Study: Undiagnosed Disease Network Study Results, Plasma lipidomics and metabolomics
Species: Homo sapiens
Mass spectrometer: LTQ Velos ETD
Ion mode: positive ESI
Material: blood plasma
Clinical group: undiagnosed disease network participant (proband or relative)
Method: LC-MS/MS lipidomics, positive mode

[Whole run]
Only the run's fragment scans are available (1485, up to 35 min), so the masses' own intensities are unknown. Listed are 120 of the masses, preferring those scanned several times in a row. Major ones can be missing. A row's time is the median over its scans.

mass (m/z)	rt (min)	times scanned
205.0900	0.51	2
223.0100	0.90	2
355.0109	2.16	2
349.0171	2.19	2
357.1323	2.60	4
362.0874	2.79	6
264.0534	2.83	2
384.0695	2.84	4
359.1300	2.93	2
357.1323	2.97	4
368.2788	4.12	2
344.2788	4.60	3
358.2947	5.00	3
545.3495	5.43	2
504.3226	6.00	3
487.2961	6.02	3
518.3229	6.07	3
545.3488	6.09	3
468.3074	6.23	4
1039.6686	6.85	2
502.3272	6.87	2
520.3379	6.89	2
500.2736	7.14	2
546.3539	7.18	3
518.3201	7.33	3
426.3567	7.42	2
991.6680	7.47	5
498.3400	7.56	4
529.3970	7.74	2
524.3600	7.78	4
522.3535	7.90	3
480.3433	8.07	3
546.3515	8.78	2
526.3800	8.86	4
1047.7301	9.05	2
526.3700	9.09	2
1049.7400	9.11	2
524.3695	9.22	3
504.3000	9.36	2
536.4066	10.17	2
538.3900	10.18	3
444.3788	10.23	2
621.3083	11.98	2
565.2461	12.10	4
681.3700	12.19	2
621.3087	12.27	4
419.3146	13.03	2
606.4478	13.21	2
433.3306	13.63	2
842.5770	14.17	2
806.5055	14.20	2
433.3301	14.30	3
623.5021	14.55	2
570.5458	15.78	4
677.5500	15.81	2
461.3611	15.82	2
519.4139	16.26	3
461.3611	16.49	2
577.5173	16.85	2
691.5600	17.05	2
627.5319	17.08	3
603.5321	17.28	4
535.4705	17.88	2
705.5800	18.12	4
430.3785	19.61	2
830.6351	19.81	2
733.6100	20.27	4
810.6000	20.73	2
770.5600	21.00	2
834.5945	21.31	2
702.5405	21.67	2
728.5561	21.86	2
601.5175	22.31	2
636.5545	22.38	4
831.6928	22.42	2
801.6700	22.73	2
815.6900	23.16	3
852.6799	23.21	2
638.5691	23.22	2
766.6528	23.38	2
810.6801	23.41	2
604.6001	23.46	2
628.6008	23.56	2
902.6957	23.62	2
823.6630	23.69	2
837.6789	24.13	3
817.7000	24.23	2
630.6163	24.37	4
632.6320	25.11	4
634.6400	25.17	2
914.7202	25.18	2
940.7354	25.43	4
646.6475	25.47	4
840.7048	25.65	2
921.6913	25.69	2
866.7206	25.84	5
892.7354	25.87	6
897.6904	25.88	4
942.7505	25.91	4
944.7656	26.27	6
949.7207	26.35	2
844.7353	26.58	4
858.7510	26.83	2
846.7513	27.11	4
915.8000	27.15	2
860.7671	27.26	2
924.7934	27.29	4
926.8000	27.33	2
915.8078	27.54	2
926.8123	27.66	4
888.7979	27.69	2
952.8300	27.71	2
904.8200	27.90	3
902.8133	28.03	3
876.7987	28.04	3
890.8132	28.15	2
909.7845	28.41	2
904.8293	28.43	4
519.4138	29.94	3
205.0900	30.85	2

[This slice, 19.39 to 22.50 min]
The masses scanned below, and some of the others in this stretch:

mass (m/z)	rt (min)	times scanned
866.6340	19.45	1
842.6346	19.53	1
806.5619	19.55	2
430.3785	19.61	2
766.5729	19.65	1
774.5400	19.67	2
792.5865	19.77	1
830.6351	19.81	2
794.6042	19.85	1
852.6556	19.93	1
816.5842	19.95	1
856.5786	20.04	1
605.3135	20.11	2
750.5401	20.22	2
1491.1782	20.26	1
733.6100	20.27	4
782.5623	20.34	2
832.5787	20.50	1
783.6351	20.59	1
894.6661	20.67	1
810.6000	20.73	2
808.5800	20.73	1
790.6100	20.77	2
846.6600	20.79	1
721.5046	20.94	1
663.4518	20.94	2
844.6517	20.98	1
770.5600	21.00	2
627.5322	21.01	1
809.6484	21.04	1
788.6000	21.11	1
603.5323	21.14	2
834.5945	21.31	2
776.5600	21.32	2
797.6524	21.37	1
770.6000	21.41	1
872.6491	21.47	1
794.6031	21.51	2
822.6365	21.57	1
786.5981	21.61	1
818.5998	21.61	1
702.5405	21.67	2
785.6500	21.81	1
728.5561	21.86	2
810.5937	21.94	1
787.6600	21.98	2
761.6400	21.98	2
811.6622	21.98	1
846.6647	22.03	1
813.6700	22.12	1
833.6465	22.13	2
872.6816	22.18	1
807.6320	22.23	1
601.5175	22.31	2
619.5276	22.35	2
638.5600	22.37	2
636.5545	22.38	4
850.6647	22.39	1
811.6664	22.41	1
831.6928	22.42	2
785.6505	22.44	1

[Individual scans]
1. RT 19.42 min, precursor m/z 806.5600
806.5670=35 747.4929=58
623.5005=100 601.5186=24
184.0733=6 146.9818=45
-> Likely the lipid PC 36:3 (C44H82NO8P, [M+Na]+).
Peaks:
- 806.5670 precursor
- 747.4929 C41H73NaO8P+ (loss of C3H9N)
- 146.9818 C2H5NaO4P+

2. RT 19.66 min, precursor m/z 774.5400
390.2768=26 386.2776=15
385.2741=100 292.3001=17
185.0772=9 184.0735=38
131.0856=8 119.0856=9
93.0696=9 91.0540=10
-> The ion is C45H77NO7P+. Class: Glycerophospholipids.
Peaks:
- 385.2741 C25H37O3+
- 292.3001 C20H38N+
- 184.0735 C5H15NO4P+
- 131.0856 C10H11+
- 119.0856 C9H11+
- 93.0696 C7H9+
- 91.0540 C7H7+

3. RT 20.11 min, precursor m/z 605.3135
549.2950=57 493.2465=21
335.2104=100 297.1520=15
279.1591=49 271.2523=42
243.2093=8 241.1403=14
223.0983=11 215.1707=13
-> The ion is C33H51O6P2+. This scan alone may not settle the call.

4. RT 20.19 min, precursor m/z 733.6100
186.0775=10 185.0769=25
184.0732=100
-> Best ion formula, uncertain: C41H84N2O6P+. What was isolated is the M+2 isotope of that ion.

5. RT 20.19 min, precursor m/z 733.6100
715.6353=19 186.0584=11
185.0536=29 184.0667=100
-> Best ion formula, uncertain: C41H84N2O6P+. What was isolated is the M+2 isotope of that ion.

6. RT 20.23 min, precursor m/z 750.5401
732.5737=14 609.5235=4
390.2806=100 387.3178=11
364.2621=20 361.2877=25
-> Best ion formula, uncertain: C43H77NO7P+.
Peaks:
- 390.2806 C27H36NO+

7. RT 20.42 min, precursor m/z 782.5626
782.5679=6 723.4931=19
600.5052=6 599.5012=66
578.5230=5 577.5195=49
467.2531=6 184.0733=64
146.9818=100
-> Lipid PC 34:1 (C42H82NO8P, [M+Na]+); chains and positions are not fixed.
Peaks:
- 782.5679 precursor
- 723.4931 C39H73NaO8P+ (loss of C3H9N)
- 467.2531 C23H41NaO6P+
- 146.9818 C2H5NaO4P+

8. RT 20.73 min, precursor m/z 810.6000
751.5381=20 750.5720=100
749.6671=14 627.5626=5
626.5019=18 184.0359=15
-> Best ion formula, uncertain: C46H85NO8P+. Much of the strong signal is not assigned to this ion.

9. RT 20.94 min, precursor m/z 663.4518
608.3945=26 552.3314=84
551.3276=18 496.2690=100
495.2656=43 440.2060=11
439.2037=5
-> Likely Tris(2,4-di-tert-butylphenyl)phosphate, CC(C)(C)c1ccc(OP(=O)(Oc2ccc(C(C)(C)C)cc2C(C)(C)C)Oc2ccc(C(C)(C)C)cc2C(C)(C)C)c(C(C)(C)C)c1 (C42H63O4P, [M+H]+).

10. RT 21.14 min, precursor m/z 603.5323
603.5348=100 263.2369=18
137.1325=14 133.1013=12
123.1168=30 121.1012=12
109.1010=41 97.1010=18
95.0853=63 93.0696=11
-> Ion C39H71O4+, likely [M+H-H2O]+ of C39H72O5; structure open. Class: Glycerolipids.
Peaks:
- 603.5348 precursor
- 263.2369 C18H31O+
- 137.1325 C10H17+
- 133.1013 C10H13+
- 123.1168 C9H15+
- 121.1012 C9H13+
- 109.1010 C8H13+
- 97.1010 C7H13+
- 95.0853 C7H11+
- 93.0696 C7H9+

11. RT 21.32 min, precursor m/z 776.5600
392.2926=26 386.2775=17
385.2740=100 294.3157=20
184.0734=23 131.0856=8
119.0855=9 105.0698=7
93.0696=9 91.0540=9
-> The ion is C45H79NO7P+. Class: Glycerophospholipids.
Peaks:
- 385.2740 C25H37O3+
- 294.3157 C20H40N+
- 184.0734 C5H15NO4P+
- 131.0856 C10H11+
- 119.0855 C9H11+
- 105.0698 C8H9+
- 93.0696 C7H9+
- 91.0540 C7H7+

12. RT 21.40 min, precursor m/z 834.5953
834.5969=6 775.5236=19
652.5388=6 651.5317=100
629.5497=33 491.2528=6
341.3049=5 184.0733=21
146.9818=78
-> Best ion formula, uncertain: C46H86NNaO8P+. Class: Glycerophospholipids.
Peaks:
- 834.5969 precursor
- 775.5236 C43H77NaO8P+ (loss of C3H9N)
- 491.2528 C25H41NaO6P+
- 341.3049 C21H41O3+
- 146.9818 C2H5NaO4P+

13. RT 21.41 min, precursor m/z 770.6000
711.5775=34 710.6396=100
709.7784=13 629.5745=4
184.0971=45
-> Best ion formula, uncertain: C44H85NO7P+. This scan alone may not settle the call. Much of the strong signal is not assigned to this ion.

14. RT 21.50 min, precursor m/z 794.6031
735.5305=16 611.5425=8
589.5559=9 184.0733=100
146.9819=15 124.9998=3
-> Ion C46H85NO7P+, likely [M+H]+ of C46H84NO7P; structure open. Class: Glycerophospholipids. This scan alone may not settle the call.
Peaks:
- 735.5305 C43H76O7P+ (loss of C3H9N)
- 589.5559 C39H73O3+
- 184.0733 C5H15NO4P+

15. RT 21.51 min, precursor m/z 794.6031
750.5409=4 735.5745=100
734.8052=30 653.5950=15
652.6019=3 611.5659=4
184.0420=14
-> Best ion formula, uncertain: C46H85NO7P+.

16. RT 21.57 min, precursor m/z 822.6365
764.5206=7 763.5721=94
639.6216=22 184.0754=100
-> Best ion formula, uncertain: C48H89NO7P+.
Peaks:
- 184.0754 C12H10NO+

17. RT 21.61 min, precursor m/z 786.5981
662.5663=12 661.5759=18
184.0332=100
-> Best ion formula, uncertain: C44H85NO8P+. This scan alone may not settle the call.

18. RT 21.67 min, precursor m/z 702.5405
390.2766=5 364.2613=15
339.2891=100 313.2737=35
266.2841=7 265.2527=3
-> Ion C39H77NO7P+, likely [M+H]+ of C39H76NO7P; structure open.
Peaks:
- 390.2766 C20H41NO4P+
- 339.2891 C21H39O3+
- 313.2737 C19H37O3+
- 266.2841 C18H36N+

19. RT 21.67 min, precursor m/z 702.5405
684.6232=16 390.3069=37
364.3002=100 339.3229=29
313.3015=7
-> Best ion formula, uncertain: C39H77NO7P+. Class: Glycerophospholipids. This scan alone may not settle the call.
Peaks:
- 364.3002 C26H38N+

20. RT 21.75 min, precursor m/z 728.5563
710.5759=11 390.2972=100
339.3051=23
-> Best ion formula, uncertain: C41H79NO7P+.

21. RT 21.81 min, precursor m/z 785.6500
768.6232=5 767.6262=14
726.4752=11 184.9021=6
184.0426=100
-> Ion C45H90N2O6P+, likely [M+H]+ of C45H89N2O6P; structure open.
Peaks:
- 768.6232 C45H87NO6P+ (loss of NH3)

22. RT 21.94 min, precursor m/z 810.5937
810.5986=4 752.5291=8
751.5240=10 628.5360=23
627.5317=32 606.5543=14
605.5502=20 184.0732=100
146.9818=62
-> Best ion formula, uncertain: C44H86NNaO8P+. This scan alone may not settle the call.
Peaks:
- 810.5986 precursor
- 751.5240 C41H77NaO8P+ (loss of C3H9N)
- 146.9818 C2H5NaO4P+

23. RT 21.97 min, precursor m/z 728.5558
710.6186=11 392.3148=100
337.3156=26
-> Best ion formula, uncertain: C41H79NO7P+. This scan alone may not settle the call.
Peaks:
- 392.3148 C24H42NO3+

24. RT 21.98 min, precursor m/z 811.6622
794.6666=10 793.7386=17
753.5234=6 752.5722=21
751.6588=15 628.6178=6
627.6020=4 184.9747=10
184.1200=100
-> Likely the lipid SM 42:3;O2 (C47H91N2O6P, [M+H]+). This scan alone may not settle the call.
Peaks:
- 794.6666 C47H91N2O5P+•

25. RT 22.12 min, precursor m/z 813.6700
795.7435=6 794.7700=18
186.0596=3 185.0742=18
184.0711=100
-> Best ion formula, uncertain: C47H92N2O6P+. What was isolated is the M+2 isotope of that ion.

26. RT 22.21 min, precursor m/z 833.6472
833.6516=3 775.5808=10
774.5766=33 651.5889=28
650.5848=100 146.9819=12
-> Ion C47H91N2NaO6P+, likely [M+Na]+ of C47H91N2O6P; structure open. Class: Sphingolipids.
Peaks:
- 833.6516 precursor
- 774.5766 C44H82NNaO6P+ (loss of C3H9N)
- 146.9819 C2H5NaO4P+

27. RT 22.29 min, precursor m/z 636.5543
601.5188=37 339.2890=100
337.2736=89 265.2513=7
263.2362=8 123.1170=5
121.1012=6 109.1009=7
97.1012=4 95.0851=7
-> DG 18:1_18:2, C39H70O5, [M+NH4]+; diacylglycerol by its class-specific fragments.
Peaks:
- 601.5188 C39H69O4+ (loss of H2O + NH3)
- 339.2890 C21H39O3+
- 337.2736 C21H37O3+
- 265.2513 C18H33O+
- 263.2362 C18H31O+
- 123.1170 C9H15+
- 121.1012 C9H13+
- 109.1009 C8H13+
- 97.1012 C7H13+
- 95.0851 C7H11+

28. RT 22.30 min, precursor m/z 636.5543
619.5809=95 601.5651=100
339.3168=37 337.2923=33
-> Reads as inorganic or metal-containing ion.

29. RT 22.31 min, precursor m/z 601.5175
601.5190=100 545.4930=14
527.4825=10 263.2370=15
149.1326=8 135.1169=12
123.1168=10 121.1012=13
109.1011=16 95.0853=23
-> Appears at about the same time as scan 27, and together they fit one molecule, C39H70O5, as [M+NH4]+ there and [M+H-H2O]+ here. So this ion is probably C39H69O4+.
Peaks:
- 601.5190 precursor
- 545.4930 C36H65O3+ (loss of C3H4O)
- 527.4825 C36H63O2+ (loss of C3H6O2)
- 263.2370 C18H31O+
- 149.1326 C11H17+
- 135.1169 C10H15+
- 123.1168 C9H15+
- 121.1012 C9H13+
- 109.1011 C8H13+
- 95.0853 C7H11+

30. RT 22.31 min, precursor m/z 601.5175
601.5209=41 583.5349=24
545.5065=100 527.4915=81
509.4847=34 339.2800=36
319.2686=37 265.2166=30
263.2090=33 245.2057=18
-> Elutes with scan 27, and together they fit one molecule, C39H70O5, as [M+NH4]+ there and [M+H-H2O]+ here. So this ion is probably C39H69O4+.

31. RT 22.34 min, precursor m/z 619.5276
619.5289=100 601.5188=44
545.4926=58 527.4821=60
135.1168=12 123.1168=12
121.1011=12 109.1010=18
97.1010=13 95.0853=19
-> Comes out with scan 27, and together they fit one molecule, C39H70O5, as [M+NH4]+ there and [M+H]+ here. That would make the ion C39H71O5+.
Peaks:
- 619.5289 precursor
- 601.5188 C39H69O4+ (loss of H2O)
- 545.4926 C36H65O3+ (loss of C3H6O2)
- 527.4821 C36H63O2+ (loss of C3H8O3)
- 135.1168 C10H15+
- 123.1168 C9H15+
- 121.1011 C9H13+
- 109.1010 C8H13+
- 97.1010 C7H13+
- 95.0853 C7H11+

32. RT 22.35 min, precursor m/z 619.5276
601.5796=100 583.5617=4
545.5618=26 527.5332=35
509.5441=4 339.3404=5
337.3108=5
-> Appears at about the same time as scan 27, and the two masses fit one molecule, C39H70O5, as [M+NH4]+ there and [M+H]+ here. So this ion is probably C39H71O5+.

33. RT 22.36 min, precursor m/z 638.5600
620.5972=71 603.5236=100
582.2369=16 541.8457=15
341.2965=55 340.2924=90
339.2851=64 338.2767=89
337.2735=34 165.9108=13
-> Best ion formula, uncertain: C39H74NO5+. What was isolated is the M+2 isotope of that ion.

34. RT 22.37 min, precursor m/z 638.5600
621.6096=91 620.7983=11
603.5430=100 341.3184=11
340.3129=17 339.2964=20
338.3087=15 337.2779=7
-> Best ion formula, uncertain: C39H74NO5+. What was isolated is the M+2 isotope of that ion.

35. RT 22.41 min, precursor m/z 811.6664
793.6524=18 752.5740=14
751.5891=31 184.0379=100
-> Likely the lipid SM 42:3;O2 (C47H91N2O6P, [M+H]+). This scan alone may not settle the call.
Peaks:
- 751.5891 C44H82NO6P+•
- 184.0379 C4H11NO5P+

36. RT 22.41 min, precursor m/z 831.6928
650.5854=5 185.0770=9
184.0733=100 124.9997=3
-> Ion C47H96N2O7P+, likely [M+H]+ of C47H95N2O7P; structure open.
Peaks:
- 184.0733 C5H15NO4P+

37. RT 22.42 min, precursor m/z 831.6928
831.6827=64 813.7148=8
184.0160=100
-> Likely the lipid SM 42:1;O3 (C47H95N2O7P, [M+H]+). This scan alone may not settle the call.
Peaks:
- 184.0160 C7H7NO3P+

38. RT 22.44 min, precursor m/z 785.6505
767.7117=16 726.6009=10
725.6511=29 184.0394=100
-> A weak lead: SM 40:2;O2, C45H89N2O6P, [M+H]+. This scan alone may not settle the call.
Peaks:
- 184.0394 C11H6NO2+

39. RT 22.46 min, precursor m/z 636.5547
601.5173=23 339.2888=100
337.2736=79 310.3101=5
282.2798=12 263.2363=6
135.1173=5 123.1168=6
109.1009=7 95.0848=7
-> [M+NH4]+ of DG 18:1_18:2, C39H70O5 (rule-based lipid annotation). Chain lengths come from the fragments; sn-positions and double-bond positions are open.
Peaks:
- 601.5173 C39H69O4+ (loss of H2O + NH3)
- 339.2888 C21H39O3+
- 337.2736 C21H37O3+
- 310.3101 C20H40NO+
- 282.2798 C18H36NO+
- 263.2363 C18H31O+
- 135.1173 C10H15+
- 123.1168 C9H15+
- 109.1009 C8H13+
- 95.0848 C7H11+

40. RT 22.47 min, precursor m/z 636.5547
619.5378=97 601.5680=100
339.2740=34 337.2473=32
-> Best ion formula, uncertain: C39H74NO5+. This scan alone may not settle the call. Much of the strong signal is not assigned to this ion.

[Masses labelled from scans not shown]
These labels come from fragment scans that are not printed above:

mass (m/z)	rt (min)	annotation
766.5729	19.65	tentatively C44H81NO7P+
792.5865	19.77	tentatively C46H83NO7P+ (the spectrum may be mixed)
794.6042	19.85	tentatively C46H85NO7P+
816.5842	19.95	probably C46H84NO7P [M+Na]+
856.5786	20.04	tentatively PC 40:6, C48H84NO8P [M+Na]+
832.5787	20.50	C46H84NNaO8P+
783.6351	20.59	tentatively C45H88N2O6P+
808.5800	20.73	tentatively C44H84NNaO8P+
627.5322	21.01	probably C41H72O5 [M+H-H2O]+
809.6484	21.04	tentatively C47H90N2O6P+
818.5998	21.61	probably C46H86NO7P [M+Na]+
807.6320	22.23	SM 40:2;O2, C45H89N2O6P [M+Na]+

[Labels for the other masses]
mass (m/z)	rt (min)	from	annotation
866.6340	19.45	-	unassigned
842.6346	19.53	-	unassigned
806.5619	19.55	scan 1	likely PC 36:3, C44H82NO8P [M+Na]+
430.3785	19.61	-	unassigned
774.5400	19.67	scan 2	C45H77NO7P+
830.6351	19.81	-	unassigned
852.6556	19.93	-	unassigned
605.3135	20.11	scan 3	probably C33H51O6P2+
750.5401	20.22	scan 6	tentatively C43H77NO7P+
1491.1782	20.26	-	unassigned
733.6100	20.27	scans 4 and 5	perhaps an isotope peak of C41H84N2O6P+
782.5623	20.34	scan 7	PC 34:1, C42H82NO8P [M+Na]+
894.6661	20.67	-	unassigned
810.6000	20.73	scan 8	tentatively C46H85NO8P+ (the spectrum may be mixed)
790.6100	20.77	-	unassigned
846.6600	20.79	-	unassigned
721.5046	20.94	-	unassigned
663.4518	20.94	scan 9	likely Tris(2,4-di-tert-butylphenyl)phosphate, C42H63O4P [M+H]+, usually a lab contaminant
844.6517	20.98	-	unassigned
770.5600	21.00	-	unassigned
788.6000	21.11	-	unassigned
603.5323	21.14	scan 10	probably C39H72O5 [M+H-H2O]+
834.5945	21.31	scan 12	tentatively C46H86NNaO8P+
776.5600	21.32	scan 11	C45H79NO7P+
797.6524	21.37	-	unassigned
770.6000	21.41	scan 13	tentatively C44H85NO7P+ (the spectrum may be mixed)
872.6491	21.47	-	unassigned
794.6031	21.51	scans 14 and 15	probably C46H84NO7P [M+H]+
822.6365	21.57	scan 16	tentatively C48H89NO7P+
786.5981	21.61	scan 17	tentatively C44H85NO8P+
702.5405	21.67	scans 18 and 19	probably C39H76NO7P [M+H]+
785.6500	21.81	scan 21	probably C45H89N2O6P [M+H]+
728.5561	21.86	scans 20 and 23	tentatively C41H79NO7P+
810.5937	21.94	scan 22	tentatively C44H86NNaO8P+
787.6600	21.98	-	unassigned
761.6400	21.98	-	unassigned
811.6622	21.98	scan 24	likely SM 42:3;O2, C47H91N2O6P [M+H]+
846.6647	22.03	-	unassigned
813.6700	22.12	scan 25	perhaps an isotope peak of C47H92N2O6P+
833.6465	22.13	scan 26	probably C47H91N2O6P [M+Na]+
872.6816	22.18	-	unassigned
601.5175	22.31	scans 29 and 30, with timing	probably [M+H-H2O]+ of the molecule that gives 636.5545 (DG 18:1_18:2)
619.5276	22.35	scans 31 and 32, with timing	probably [M+H]+ of the molecule that gives 636.5545 (DG 18:1_18:2)
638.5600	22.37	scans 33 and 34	perhaps an isotope peak of C39H74NO5+
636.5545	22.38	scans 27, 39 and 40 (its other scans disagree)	DG 18:1_18:2, C39H70O5 [M+NH4]+
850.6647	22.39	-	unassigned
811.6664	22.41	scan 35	likely SM 42:3;O2, C47H91N2O6P [M+H]+
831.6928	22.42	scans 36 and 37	likely SM 42:1;O3, C47H95N2O7P [M+H]+
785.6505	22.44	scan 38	tentatively SM 40:2;O2, C45H89N2O6P [M+H]+

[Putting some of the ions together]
- At 22.38 min, 3 masses probably come from one molecule, DG 18:1_18:2 (C39H70O5): 636.5545 [M+NH4]+, 619.5276 [M+H]+ and 601.5175 [M+H-H2O]+.